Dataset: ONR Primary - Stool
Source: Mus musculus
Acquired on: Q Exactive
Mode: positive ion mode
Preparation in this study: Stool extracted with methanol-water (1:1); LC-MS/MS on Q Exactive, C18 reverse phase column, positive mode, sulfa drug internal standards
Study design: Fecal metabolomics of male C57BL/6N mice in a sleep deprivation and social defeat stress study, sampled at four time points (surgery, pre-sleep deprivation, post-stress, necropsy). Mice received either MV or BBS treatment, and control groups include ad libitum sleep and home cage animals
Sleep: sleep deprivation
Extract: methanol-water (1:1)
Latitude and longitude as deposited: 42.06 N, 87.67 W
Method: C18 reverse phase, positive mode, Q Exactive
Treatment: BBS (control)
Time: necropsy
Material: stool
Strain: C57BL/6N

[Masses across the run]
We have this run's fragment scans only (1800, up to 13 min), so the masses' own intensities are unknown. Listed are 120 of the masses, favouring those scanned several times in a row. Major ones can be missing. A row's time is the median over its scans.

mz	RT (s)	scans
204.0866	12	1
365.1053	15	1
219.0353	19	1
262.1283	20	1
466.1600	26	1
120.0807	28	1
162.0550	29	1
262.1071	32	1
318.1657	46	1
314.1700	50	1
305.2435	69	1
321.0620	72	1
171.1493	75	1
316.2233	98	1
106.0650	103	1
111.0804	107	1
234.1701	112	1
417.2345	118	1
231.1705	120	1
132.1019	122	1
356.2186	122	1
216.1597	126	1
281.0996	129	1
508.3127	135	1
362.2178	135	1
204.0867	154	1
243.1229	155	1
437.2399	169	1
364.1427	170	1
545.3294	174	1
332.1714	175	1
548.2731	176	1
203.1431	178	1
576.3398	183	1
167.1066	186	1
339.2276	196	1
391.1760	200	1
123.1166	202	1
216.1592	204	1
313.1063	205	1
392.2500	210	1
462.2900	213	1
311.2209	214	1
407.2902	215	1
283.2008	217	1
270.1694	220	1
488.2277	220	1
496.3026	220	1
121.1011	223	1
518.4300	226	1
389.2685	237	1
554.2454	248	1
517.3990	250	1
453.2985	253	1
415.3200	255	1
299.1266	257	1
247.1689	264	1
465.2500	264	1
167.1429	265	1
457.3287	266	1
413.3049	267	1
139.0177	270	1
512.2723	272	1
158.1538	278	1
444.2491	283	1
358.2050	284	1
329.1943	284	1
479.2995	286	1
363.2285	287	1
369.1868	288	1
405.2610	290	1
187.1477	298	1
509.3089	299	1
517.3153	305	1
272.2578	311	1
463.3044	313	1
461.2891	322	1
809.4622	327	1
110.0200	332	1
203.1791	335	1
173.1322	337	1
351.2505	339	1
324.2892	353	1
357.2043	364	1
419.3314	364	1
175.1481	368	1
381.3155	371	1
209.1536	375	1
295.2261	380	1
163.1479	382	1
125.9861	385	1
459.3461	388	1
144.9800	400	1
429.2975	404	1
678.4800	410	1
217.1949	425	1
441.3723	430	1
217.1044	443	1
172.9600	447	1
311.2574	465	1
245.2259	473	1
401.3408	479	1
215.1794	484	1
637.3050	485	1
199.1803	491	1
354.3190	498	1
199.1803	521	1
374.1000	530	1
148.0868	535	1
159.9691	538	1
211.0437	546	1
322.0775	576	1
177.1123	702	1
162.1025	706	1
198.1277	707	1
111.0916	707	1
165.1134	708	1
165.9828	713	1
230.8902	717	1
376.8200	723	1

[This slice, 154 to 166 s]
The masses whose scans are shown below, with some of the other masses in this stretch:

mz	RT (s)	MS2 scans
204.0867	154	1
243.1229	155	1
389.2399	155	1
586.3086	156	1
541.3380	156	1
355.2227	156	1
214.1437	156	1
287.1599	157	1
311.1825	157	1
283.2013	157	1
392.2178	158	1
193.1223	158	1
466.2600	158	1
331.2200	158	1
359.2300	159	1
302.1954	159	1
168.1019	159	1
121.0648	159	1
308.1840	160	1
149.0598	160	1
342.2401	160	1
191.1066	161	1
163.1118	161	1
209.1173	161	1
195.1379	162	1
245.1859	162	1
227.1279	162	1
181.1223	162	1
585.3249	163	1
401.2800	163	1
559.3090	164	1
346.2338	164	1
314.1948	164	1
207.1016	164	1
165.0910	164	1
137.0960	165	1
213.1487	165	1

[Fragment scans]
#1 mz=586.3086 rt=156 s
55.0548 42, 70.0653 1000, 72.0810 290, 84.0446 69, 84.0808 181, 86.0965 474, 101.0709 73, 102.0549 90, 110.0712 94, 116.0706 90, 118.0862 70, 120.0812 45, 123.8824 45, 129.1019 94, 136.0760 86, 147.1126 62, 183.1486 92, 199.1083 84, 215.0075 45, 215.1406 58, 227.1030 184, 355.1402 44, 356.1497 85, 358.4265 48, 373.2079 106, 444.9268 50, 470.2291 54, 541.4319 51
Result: Likely formula C26H43N5O10 ([M+H]+, ion C26H44N5O10+). Estimated probability 0.95. Likely class: Polypeptides.
Candidates for C26H43N5O10 [M+H]+, with the chance of each: CC(C)CC(N)C(=O)N1CCCC1C(=O)NC(CCC(=O)O)C(=O)NC(CCC(=O)O)C(=O)NC(C(=O)O)C(C)C, p=0.07; CCC(C)C(N)C(=O)N1CCCC1C(=O)NC(CCC(=O)O)C(=O)NC(CCC(=O)O)C(=O)NC(C(=O)O)C(C)C (in silico), p=0.03; not listed, p=0.90
Peak formulas, by exact mass: m/z 55.0548 C4H7+; m/z 70.0653 C4H8N+; m/z 72.0810 C4H10N+; m/z 84.0446 C4H6NO+; m/z 84.0808 C5H10N+; m/z 86.0965 C5H12N+; m/z 101.0709 C4H9N2O+; m/z 102.0549 C4H8NO2+; m/z 110.0712 C5H8N3+; m/z 116.0706 C5H10NO2+; m/z 118.0862 C5H12NO2+; m/z 120.0812 C8H10N+; m/z 129.1019 C6H13N2O+; m/z 136.0760 C8H10NO+; m/z 147.1126 C6H15N2O2+; m/z 183.1486 C10H19N2O+; m/z 199.1083 C9H15N2O3+; m/z 227.1030 C10H15N2O4+; m/z 355.1402 C17H23O8+; m/z 470.2291 C25H32N3O6+

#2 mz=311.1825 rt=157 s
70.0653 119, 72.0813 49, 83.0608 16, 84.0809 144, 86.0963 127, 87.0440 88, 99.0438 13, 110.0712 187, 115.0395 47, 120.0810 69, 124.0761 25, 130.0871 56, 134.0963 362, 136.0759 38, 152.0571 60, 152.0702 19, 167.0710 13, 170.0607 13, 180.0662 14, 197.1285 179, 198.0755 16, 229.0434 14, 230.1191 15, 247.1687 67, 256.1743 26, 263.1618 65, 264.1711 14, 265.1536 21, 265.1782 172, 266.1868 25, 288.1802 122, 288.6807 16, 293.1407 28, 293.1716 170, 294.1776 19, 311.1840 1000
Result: Formula candidates: C13H23N6O3+ 0.90. The first would be C13H22N6O3 as [M+H]+. Assuming C13H23N6O3+: fragments: 293.1716 C13H21N6O2+, 265.1782 C12H21N6O+, 263.1618 C12H19N6O+, 197.1285 C10H17N2O2+, 152.0702 C8H10NO2+, 152.0571 C5H6N5O+, 136.0759 C8H10NO+, 134.0963 C9H12N+, 130.0871 C6H12NO2+, 124.0761 C7H10NO+, 120.0810 C8H10N+, 115.0395 C5H7O3+, 110.0712 C5H8N3+, 87.0440 C4H7O2+, 86.0963 C5H12N+, 84.0809 C5H10N+, 83.0608 C4H7N2+, 72.0813 C4H10N+, 70.0653 C4H8N+. Losses from the precursor: H2O to 293.1716, CH2O2 to 265.1782.

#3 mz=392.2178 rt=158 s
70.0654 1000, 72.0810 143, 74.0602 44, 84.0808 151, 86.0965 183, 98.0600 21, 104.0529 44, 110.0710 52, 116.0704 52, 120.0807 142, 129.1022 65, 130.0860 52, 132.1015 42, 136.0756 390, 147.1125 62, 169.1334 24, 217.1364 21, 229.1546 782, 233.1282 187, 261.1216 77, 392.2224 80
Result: [M+H]+ of C20H29N3O5; a weak lead is Tyr-Pro-Ile, CCC(C)C(NC(=O)C1CCCN1C(=O)C(N)Cc1ccc(O)cc1)C(=O)O or something close to it. Estimated probability 0.53.
Candidates for C20H29N3O5 [M+H]+, with the chance of each: Tyr-Pro-Ile, CCC(C)C(NC(=O)C1CCCN1C(=O)C(N)Cc1ccc(O)cc1)C(=O)O, p=0.18; Tyr-Pro-Leu, CC(C)CC(NC(=O)C1CCCN1C(=O)C(N)Cc1ccc(O)cc1)C(=O)O, p=0.18; not listed, p=0.64
Peak formulas, by exact mass: m/z 70.0654 C4H8N+; m/z 72.0810 C4H10N+; m/z 74.0602 C3H8NO+; m/z 84.0808 C5H10N+; m/z 86.0965 C5H12N+; m/z 110.0710 C5H8N3+; m/z 116.0704 C5H10NO2+; m/z 120.0807 C8H10N+; m/z 129.1022 C6H13N2O+; m/z 130.0860 C6H12NO2+; m/z 132.1015 C6H14NO2+; m/z 136.0756 C8H10NO+; m/z 147.1125 C6H15N2O2+; m/z 229.1546 C11H21N2O3+ (C9H9NO2 lost); m/z 233.1282 C13H17N2O2+ (C7H13NO3 lost); m/z 392.2224 C20H30N3O5+ (precursor)

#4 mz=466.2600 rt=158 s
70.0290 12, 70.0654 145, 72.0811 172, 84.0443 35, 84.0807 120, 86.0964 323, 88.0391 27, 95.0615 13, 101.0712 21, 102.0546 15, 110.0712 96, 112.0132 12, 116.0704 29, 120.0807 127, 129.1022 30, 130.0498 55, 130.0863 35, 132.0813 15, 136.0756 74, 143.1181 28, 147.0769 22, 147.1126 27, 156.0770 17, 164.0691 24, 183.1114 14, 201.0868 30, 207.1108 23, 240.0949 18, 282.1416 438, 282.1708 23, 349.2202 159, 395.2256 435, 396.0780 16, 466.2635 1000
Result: Small ions: 147.1126 C6H15N2O2+, 143.1181 C7H15N2O+, 136.0756 C8H10NO+, 130.0863 C6H12NO2+, 130.0498 C5H8NO3+, 129.1022 C6H13N2O+, 120.0807 C8H10N+, 116.0704 C5H10NO2+, 110.0712 C5H8N3+, 88.0391 C3H6NO2+, 86.0964 C5H12N+, 84.0807 C5H10N+, 84.0443 C4H6NO+, 72.0811 C4H10N+, 70.0654 C4H8N+. Possible markers: 136.0756 (tyrosine immonium), 120.0807 (phenylalanine immonium), 110.0712 (histidine immonium).

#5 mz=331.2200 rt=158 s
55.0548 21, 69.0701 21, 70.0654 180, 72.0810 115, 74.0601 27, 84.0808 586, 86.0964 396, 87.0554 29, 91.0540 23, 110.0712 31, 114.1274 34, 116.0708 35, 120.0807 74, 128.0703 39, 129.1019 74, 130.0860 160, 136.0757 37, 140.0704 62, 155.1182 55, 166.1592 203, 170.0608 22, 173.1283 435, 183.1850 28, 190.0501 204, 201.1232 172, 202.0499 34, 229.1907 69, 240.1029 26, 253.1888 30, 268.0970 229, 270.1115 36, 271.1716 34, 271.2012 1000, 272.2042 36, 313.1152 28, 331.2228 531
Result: Small ions: 166.1592 C11H20N+, 130.0860 C6H12NO2+, 120.0807 C8H10N+, 86.0964 C5H12N+, 84.0808 C5H10N+, 72.0810 C4H10N+, 70.0654 C4H8N+. Possible markers: 86.0964 (leucine or isoleucine immonium), 84.0808 (lysine or pipecolate immonium), 70.0654 (proline immonium).

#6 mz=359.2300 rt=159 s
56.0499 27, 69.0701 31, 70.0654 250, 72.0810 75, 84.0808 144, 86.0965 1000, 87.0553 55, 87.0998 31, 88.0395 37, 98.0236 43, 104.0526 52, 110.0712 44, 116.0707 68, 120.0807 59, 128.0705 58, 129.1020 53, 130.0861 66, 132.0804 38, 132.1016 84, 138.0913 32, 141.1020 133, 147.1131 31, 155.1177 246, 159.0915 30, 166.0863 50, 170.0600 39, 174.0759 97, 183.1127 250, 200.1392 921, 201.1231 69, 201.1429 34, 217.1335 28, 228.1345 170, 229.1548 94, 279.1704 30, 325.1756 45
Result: [M+H]+ of C16H30N4O5; a weak lead is Asn-Leu-Ile, CCC(C)C(NC(=O)C(CC(C)C)NC(=O)C(N)CC(N)=O)C(=O)O or something close to it. Estimated probability 0.52. Likely class: Polypeptides.
Peak formulas, by exact mass: m/z 70.0654 C4H8N+; m/z 72.0810 C4H10N+; m/z 84.0808 C5H10N+; m/z 86.0965 C5H12N+; m/z 87.0553 C3H7N2O+; m/z 98.0236 C4H4NO2+; m/z 110.0712 C5H8N3+; m/z 116.0707 C5H10NO2+; m/z 120.0807 C8H10N+; m/z 128.0705 C6H10NO2+; m/z 129.1020 C6H13N2O+; m/z 130.0861 C6H12NO2+; m/z 132.1016 C6H14NO2+; m/z 141.1020 C7H13N2O+; m/z 155.1177 C8H15N2O+; m/z 166.0863 C9H12NO2+ (C7H19N3O3 lost); m/z 174.0759 C7H12NO4+ (C9H19N3O lost); m/z 183.1127 C9H15N2O2+ (C7H16N2O3 lost); m/z 200.1392 C9H18N3O2+ (C7H13NO3 lost); m/z 201.1231 C9H17N2O3+ (C7H14N2O2 lost); m/z 228.1345 C10H18N3O3+ (C6H13NO2 lost); m/z 229.1548 C11H21N2O3+ (C5H10N2O2 lost)

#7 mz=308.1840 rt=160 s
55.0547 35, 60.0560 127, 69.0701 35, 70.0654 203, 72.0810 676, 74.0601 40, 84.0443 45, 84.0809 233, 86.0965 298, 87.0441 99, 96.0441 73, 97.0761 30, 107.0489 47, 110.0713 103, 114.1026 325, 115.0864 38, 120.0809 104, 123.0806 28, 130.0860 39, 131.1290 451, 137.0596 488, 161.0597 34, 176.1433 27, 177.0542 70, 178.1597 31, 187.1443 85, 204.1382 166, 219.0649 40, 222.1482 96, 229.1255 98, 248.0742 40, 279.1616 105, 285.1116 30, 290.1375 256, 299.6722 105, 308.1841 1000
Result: Ion formula probably C17H26NO4+. This scan alone may not settle the call. Estimated probability 0.78.
Peak formulas, by exact mass: m/z 55.0547 C4H7+; m/z 69.0701 C5H9+; m/z 70.0654 C4H8N+; m/z 72.0810 C4H10N+; m/z 74.0601 C3H8NO+; m/z 84.0443 C4H6NO+; m/z 84.0809 C5H10N+; m/z 86.0965 C5H12N+; m/z 87.0441 C4H7O2+; m/z 96.0441 C5H6NO+; m/z 107.0489 C7H7O+; m/z 120.0809 C8H10N+ (C9H16O4 lost); m/z 123.0806 C8H11O+ (C9H15NO3 lost); m/z 130.0860 C6H12NO2+ (C11H14O2 lost); m/z 137.0596 C8H9O2+ (C9H17NO2 lost); m/z 161.0597 C10H9O2+ (C7H17NO2 lost); m/z 176.1433 C12H18N+ (C5H8O4 lost); m/z 177.0542 C10H9O3+ (C7H17NO lost); m/z 178.1597 C12H20N+ (C5H6O4 lost); m/z 204.1382 C13H18NO+ (C4H8O3 lost); m/z 222.1482 C13H20NO2+ (C4H6O2 lost); m/z 308.1841 C17H26NO4+ (precursor)

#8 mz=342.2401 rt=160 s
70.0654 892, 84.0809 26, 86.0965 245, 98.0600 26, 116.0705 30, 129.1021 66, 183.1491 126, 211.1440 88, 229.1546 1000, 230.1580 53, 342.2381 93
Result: Putatively diprotin A (C17H31N3O4, [M+H]+): CCC(C)C(N)C(=O)N1CCCC1C(=O)NC(C(=O)O)C(C)CC Isomers are not excluded. Belongs to Organic acids and derivatives > Carboxylic acids and derivatives.
Peak formulas, by exact mass: m/z 70.0654 C4H8N+; m/z 84.0809 C5H10N+; m/z 86.0965 C5H12N+; m/z 98.0600 C5H8NO+; m/z 116.0705 C5H10NO2+; m/z 129.1021 C6H13N2O+; m/z 183.1491 C10H19N2O+ (C7H13NO3 lost); m/z 211.1440 C11H19N2O2+ (C6H13NO2 lost); m/z 229.1546 C11H21N2O3+ (C6H11NO lost); m/z 342.2381 C17H32N3O4+ (precursor)

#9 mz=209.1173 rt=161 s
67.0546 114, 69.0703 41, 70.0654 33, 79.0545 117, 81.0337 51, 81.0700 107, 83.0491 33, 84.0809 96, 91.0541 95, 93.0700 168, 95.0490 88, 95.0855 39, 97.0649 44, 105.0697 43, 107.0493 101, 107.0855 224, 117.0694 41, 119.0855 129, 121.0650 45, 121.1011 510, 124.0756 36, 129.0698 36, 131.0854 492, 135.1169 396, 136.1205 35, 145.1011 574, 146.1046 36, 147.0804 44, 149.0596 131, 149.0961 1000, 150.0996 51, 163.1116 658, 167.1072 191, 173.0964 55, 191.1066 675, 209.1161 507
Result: [M+H-H2O]+ of C12H18O4; a weak lead is 12-hydroxyjasmonic acid, O=C(O)CC1CCC(=O)C1CC=CCCO or something close to it. Estimated probability 0.63.
Candidates for C12H18O4 [M+H-H2O]+, with the chance of each: 12-hydroxyjasmonic acid, O=C(O)CC1CCC(=O)C1CC=CCCO, p=0.22; 4'-hydroxyjasmonic acid, CC(O)C=CCC1C(=O)CCC1CC(=O)O, p=0.06; not listed, p=0.72
Peak formulas, by exact mass: m/z 67.0546 C5H7+ (C7H10O3 lost); m/z 69.0703 C5H9+ (C7H8O3 lost); m/z 79.0545 C6H7+ (C6H10O3 lost); m/z 81.0337 C5H5O+ (C7H12O2 lost); m/z 81.0700 C6H9+ (C6H8O3 lost); m/z 91.0541 C7H7+ (C5H10O3 lost); m/z 93.0700 C7H9+ (C5H8O3 lost); m/z 95.0490 C6H7O+ (C6H10O2 lost); m/z 97.0649 C6H9O+ (C6H8O2 lost); m/z 105.0697 C8H9+ (C4H8O3 lost); m/z 107.0493 C7H7O+ (C5H10O2 lost); m/z 107.0855 C8H11+ (C4H6O3 lost); m/z 117.0694 C9H9+ (C3H8O3 lost); m/z 119.0855 C9H11+ (C3H6O3 lost); m/z 121.0650 C8H9O+ (C4H8O2 lost); m/z 121.1011 C9H13+ (C3H4O3 lost); m/z 131.0854 C10H11+ (C2H6O3 lost); m/z 135.1169 C10H15+ (C2H2O3 lost); m/z 145.1011 C11H13+ (CH2O2 + H2O lost); m/z 147.0804 C10H11O+ (C2H6O2 lost); m/z 149.0596 C9H9O2+ (C3H8O lost); m/z 149.0961 C10H13O+ (C2H4O2 lost); m/z 163.1116 C11H15O+ (CH2O2 lost); m/z 167.1072 C10H15O2+ (C2H2O lost); m/z 173.0964 C12H13O+ (2 H2O lost); m/z 191.1066 C12H15O2+ (H2O lost); m/z 209.1161 C12H17O3+ (precursor)

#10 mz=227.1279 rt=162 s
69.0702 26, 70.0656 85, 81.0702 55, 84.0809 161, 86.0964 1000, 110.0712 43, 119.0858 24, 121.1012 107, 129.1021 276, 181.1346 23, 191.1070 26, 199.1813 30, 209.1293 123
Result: Small ions: 121.1012 C9H13+, 86.0964 C5H12N+, 84.0809 C5H10N+, 81.0702 C6H9+, 70.0656 C4H8N+. Possible markers: 86.0964 (leucine or isoleucine immonium), 84.0809 (lysine or pipecolate immonium).

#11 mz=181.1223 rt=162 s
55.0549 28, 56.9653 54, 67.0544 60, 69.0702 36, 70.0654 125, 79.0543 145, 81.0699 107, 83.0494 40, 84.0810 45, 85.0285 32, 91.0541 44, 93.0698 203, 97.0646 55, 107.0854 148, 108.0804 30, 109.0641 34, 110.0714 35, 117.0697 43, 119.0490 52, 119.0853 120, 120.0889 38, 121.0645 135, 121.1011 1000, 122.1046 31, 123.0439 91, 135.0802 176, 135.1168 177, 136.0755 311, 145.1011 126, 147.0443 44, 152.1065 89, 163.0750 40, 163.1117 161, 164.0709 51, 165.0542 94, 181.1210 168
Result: Losses from the precursor: H2O to 163.1117, CH2O2 to 135.1168, C2H6O to 135.0802, C2H4O2 to 121.1011. Small ions: 163.1117 C11H15O+, 136.0755 C8H10NO+, 135.1168 C10H15+, 123.0439 C7H7O2+, 121.1011 C9H13+, 119.0853 C9H11+, 107.0854 C8H11+, 97.0646 C6H9O+, 93.0698 C7H9+, 81.0699 C6H9+, 79.0543 C6H7+, 67.0544 C5H7+. Possible markers: 136.0755 (tyrosine immonium).

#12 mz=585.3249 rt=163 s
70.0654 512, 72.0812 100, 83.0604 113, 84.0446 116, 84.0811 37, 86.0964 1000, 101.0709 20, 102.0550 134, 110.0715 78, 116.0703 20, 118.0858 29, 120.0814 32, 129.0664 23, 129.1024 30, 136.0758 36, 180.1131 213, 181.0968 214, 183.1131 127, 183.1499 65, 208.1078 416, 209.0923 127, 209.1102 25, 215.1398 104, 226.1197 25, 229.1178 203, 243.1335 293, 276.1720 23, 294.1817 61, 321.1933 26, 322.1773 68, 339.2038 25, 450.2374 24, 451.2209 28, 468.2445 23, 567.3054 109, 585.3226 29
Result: Likely formula C26H44N6O9 ([M+H]+, ion C26H45N6O9+). Estimated probability 0.97. Likely class: Polypeptides.
Candidates for C26H44N6O9 [M+H]+, with the chance of each: CC(C)CC(NC(=O)C1CCCN1C(=O)C(N)CCC(N)=O)C(=O)NC(CCC(=O)O)C(=O)NC(C(=O)O)C(C)C (in silico), p=0.15; not listed, p=0.85
Peak formulas, by exact mass: m/z 70.0654 C4H8N+; m/z 72.0812 C4H10N+; m/z 83.0604 C4H7N2+; m/z 84.0446 C4H6NO+; m/z 86.0964 C5H12N+; m/z 102.0550 C4H8NO2+; m/z 110.0715 C5H8N3+; m/z 180.1131 C9H14N3O+; m/z 181.0968 C9H13N2O2+; m/z 183.1131 C9H15N2O2+; m/z 183.1499 C10H19N2O+; m/z 208.1078 C10H14N3O2+; m/z 209.0923 C10H13N2O3+; m/z 215.1398 C10H19N2O3+; m/z 229.1178 C10H17N2O4+; m/z 243.1335 C11H19N2O4+; m/z 294.1817 C15H24N3O3+; m/z 585.3226 C26H45N6O9+ (precursor)

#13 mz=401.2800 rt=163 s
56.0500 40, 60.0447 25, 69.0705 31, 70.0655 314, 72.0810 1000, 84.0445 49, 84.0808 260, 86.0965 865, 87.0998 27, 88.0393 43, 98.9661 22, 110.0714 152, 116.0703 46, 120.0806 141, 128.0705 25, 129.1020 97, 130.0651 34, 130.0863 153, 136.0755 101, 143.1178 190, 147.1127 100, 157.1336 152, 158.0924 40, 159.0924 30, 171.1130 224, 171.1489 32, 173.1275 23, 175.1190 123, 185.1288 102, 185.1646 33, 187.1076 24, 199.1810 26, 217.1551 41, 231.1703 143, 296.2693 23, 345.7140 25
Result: Formula candidates: C24H37N2O3+ 0.75. The first would be C24H36N2O3 as [M+H]+. Assuming C24H37N2O3+: assigned product ions: 231.1703 C11H23N2O3+, 217.1551 C10H21N2O3+, 185.1288 C9H17N2O2+, 171.1130 C8H15N2O2+, 157.1336 C8H17N2O+, 147.1127 C6H15N2O2+, 143.1178 C7H15N2O+, 136.0755 C8H10NO+, 130.0863 C6H12NO2+, 129.1020 C6H13N2O+, 120.0806 C8H10N+, 116.0703 C5H10NO2+, 88.0393 C3H6NO2+, 86.0965 C5H12N+, 84.0808 C5H10N+, 84.0445 C4H6NO+, 72.0810 C4H10N+, 70.0655 C4H8N+.

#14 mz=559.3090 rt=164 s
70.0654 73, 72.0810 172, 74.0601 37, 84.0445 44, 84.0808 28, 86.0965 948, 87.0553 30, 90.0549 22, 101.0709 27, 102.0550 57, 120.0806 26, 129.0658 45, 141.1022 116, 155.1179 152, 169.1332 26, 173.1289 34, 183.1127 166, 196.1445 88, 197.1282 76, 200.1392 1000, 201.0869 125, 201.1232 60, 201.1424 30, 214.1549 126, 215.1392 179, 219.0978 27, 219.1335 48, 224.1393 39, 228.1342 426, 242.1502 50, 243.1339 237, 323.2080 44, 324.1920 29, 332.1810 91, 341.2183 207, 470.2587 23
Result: Likely formula C24H42N6O9 ([M+H]+, ion C24H43N6O9+). Estimated probability 0.90.
Peak formulas, by exact mass: m/z 70.0654 C4H8N+; m/z 72.0810 C4H10N+; m/z 84.0445 C4H6NO+; m/z 86.0965 C5H12N+; m/z 102.0550 C4H8NO2+; m/z 129.0658 C5H9N2O2+; m/z 141.1022 C7H13N2O+; m/z 155.1179 C8H15N2O+; m/z 183.1127 C9H15N2O2+; m/z 196.1445 C10H18N3O+; m/z 197.1282 C10H17N2O2+; m/z 200.1392 C9H18N3O2+; m/z 201.0869 C8H13N2O4+; m/z 201.1232 C9H17N2O3+; m/z 214.1549 C10H20N3O2+; m/z 215.1392 C10H19N2O3+; m/z 219.1335 C9H19N2O4+; m/z 228.1342 C10H18N3O3+; m/z 242.1502 C11H20N3O3+; m/z 243.1339 C11H19N2O4+; m/z 323.2080 C16H27N4O3+; m/z 332.1810 C14H26N3O6+

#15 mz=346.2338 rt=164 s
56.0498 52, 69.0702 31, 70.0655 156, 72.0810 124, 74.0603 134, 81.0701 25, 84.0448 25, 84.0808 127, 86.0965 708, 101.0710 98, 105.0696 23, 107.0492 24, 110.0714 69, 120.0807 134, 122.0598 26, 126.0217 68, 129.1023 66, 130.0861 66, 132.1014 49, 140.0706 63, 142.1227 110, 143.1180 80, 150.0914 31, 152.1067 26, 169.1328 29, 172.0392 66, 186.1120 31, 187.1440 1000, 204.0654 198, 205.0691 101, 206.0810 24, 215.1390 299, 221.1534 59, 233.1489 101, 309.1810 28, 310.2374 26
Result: Likely formula C16H31N3O5 ([M+H]+, ion C16H32N3O5+). Estimated probability 0.96. Likely class: Polypeptides.
Candidates for C16H31N3O5 [M+H]+, with the chance of each: Thr-Ile-Ile, CCC(C)C(NC(=O)C(NC(=O)C(N)C(C)O)C(C)CC)C(=O)O, p=0.18; Thr-Leu-Ile, CCC(C)C(NC(=O)C(CC(C)C)NC(=O)C(N)C(C)O)C(=O)O, p=0.05; Thr-Ile-Leu, CCC(C)C(NC(=O)C(N)C(C)O)C(=O)NC(CC(C)C)C(=O)O, p=0.04; not listed, p=0.73
Peak formulas, by exact mass: m/z 56.0498 C3H6N+; m/z 70.0655 C4H8N+; m/z 72.0810 C4H10N+; m/z 74.0603 C3H8NO+; m/z 84.0808 C5H10N+; m/z 86.0965 C5H12N+; m/z 101.0710 C4H9N2O+; m/z 110.0714 C5H8N3+; m/z 120.0807 C8H10N+; m/z 129.1023 C6H13N2O+; m/z 130.0861 C6H12NO2+; m/z 132.1014 C6H14NO2+; m/z 140.0706 C7H10NO2+; m/z 142.1227 C8H16NO+; m/z 143.1180 C7H15N2O+; m/z 172.0392 C10H6NO2+; m/z 187.1440 C9H19N2O2+ (C7H13NO3 lost); m/z 215.1390 C10H19N2O3+ (C6H13NO2 lost); m/z 221.1534 C14H21O2+; m/z 233.1489 C10H21N2O4+ (C6H11NO lost)

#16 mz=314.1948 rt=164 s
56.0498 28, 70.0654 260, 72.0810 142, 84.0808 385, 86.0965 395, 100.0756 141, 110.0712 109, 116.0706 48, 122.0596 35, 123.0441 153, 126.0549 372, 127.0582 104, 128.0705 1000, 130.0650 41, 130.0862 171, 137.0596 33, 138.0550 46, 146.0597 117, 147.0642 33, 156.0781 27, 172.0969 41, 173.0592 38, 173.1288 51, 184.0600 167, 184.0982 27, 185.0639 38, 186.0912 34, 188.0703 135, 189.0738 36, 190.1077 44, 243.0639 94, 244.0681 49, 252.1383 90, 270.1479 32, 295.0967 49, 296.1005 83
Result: Formula candidates: C16H28NO5+ 0.17. Small ions: 130.0862 C6H12NO2+, 128.0705 C6H10NO2+, 126.0549 C6H8NO2+, 123.0441 C7H7O2+, 110.0712 C5H8N3+, 100.0756 C5H10NO+, 86.0965 C5H12N+, 84.0808 C5H10N+, 72.0810 C4H10N+, 70.0654 C4H8N+. Possible markers: 86.0965 (leucine or isoleucine immonium), 84.0808 (lysine or pipecolate immonium), 70.0654 (proline immonium).

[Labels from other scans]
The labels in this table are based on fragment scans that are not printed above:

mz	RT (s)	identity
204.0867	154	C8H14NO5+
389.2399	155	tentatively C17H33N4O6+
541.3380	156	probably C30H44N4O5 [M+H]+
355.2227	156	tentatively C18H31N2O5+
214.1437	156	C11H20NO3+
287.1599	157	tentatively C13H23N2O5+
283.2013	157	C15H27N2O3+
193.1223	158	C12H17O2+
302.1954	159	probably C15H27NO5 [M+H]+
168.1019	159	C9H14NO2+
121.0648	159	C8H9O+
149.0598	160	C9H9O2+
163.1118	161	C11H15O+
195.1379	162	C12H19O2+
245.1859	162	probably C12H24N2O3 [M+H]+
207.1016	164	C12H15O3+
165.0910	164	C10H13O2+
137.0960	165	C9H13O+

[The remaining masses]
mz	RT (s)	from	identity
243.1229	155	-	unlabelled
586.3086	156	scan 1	probably C26H43N5O10 [M+H]+
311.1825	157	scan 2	unlabelled
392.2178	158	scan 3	tentatively Tyr-Pro-Ile or an isomer, C20H29N3O5 [M+H]+
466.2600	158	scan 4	unlabelled
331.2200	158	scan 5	unlabelled
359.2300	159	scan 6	tentatively Asn-Leu-Ile or an isomer, C16H30N4O5 [M+H]+
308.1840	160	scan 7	tentatively C17H26NO4+
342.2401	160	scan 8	putatively diprotin A or an isomer, C17H31N3O4 [M+H]+
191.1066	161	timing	probably [M+H-2H2O]+ of the molecule that gives 209.1173 (tentatively 12-hydroxyjasmonic acid or an isomer)
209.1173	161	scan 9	tentatively 12-hydroxyjasmonic acid or an isomer, C12H18O4 [M+H-H2O]+
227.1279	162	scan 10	unlabelled
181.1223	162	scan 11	unlabelled
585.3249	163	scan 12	probably C26H44N6O9 [M+H]+
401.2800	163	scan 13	unlabelled
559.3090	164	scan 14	probably C24H42N6O9 [M+H]+
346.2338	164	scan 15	probably C16H31N3O5 [M+H]+
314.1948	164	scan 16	unlabelled
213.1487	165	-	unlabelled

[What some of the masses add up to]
- At 161 s, 2 masses probably come from one molecule, tentatively 12-hydroxyjasmonic acid or an isomer (C12H18O4): 209.1173 [M+H-H2O]+ and 191.1066 [M+H-2H2O]+.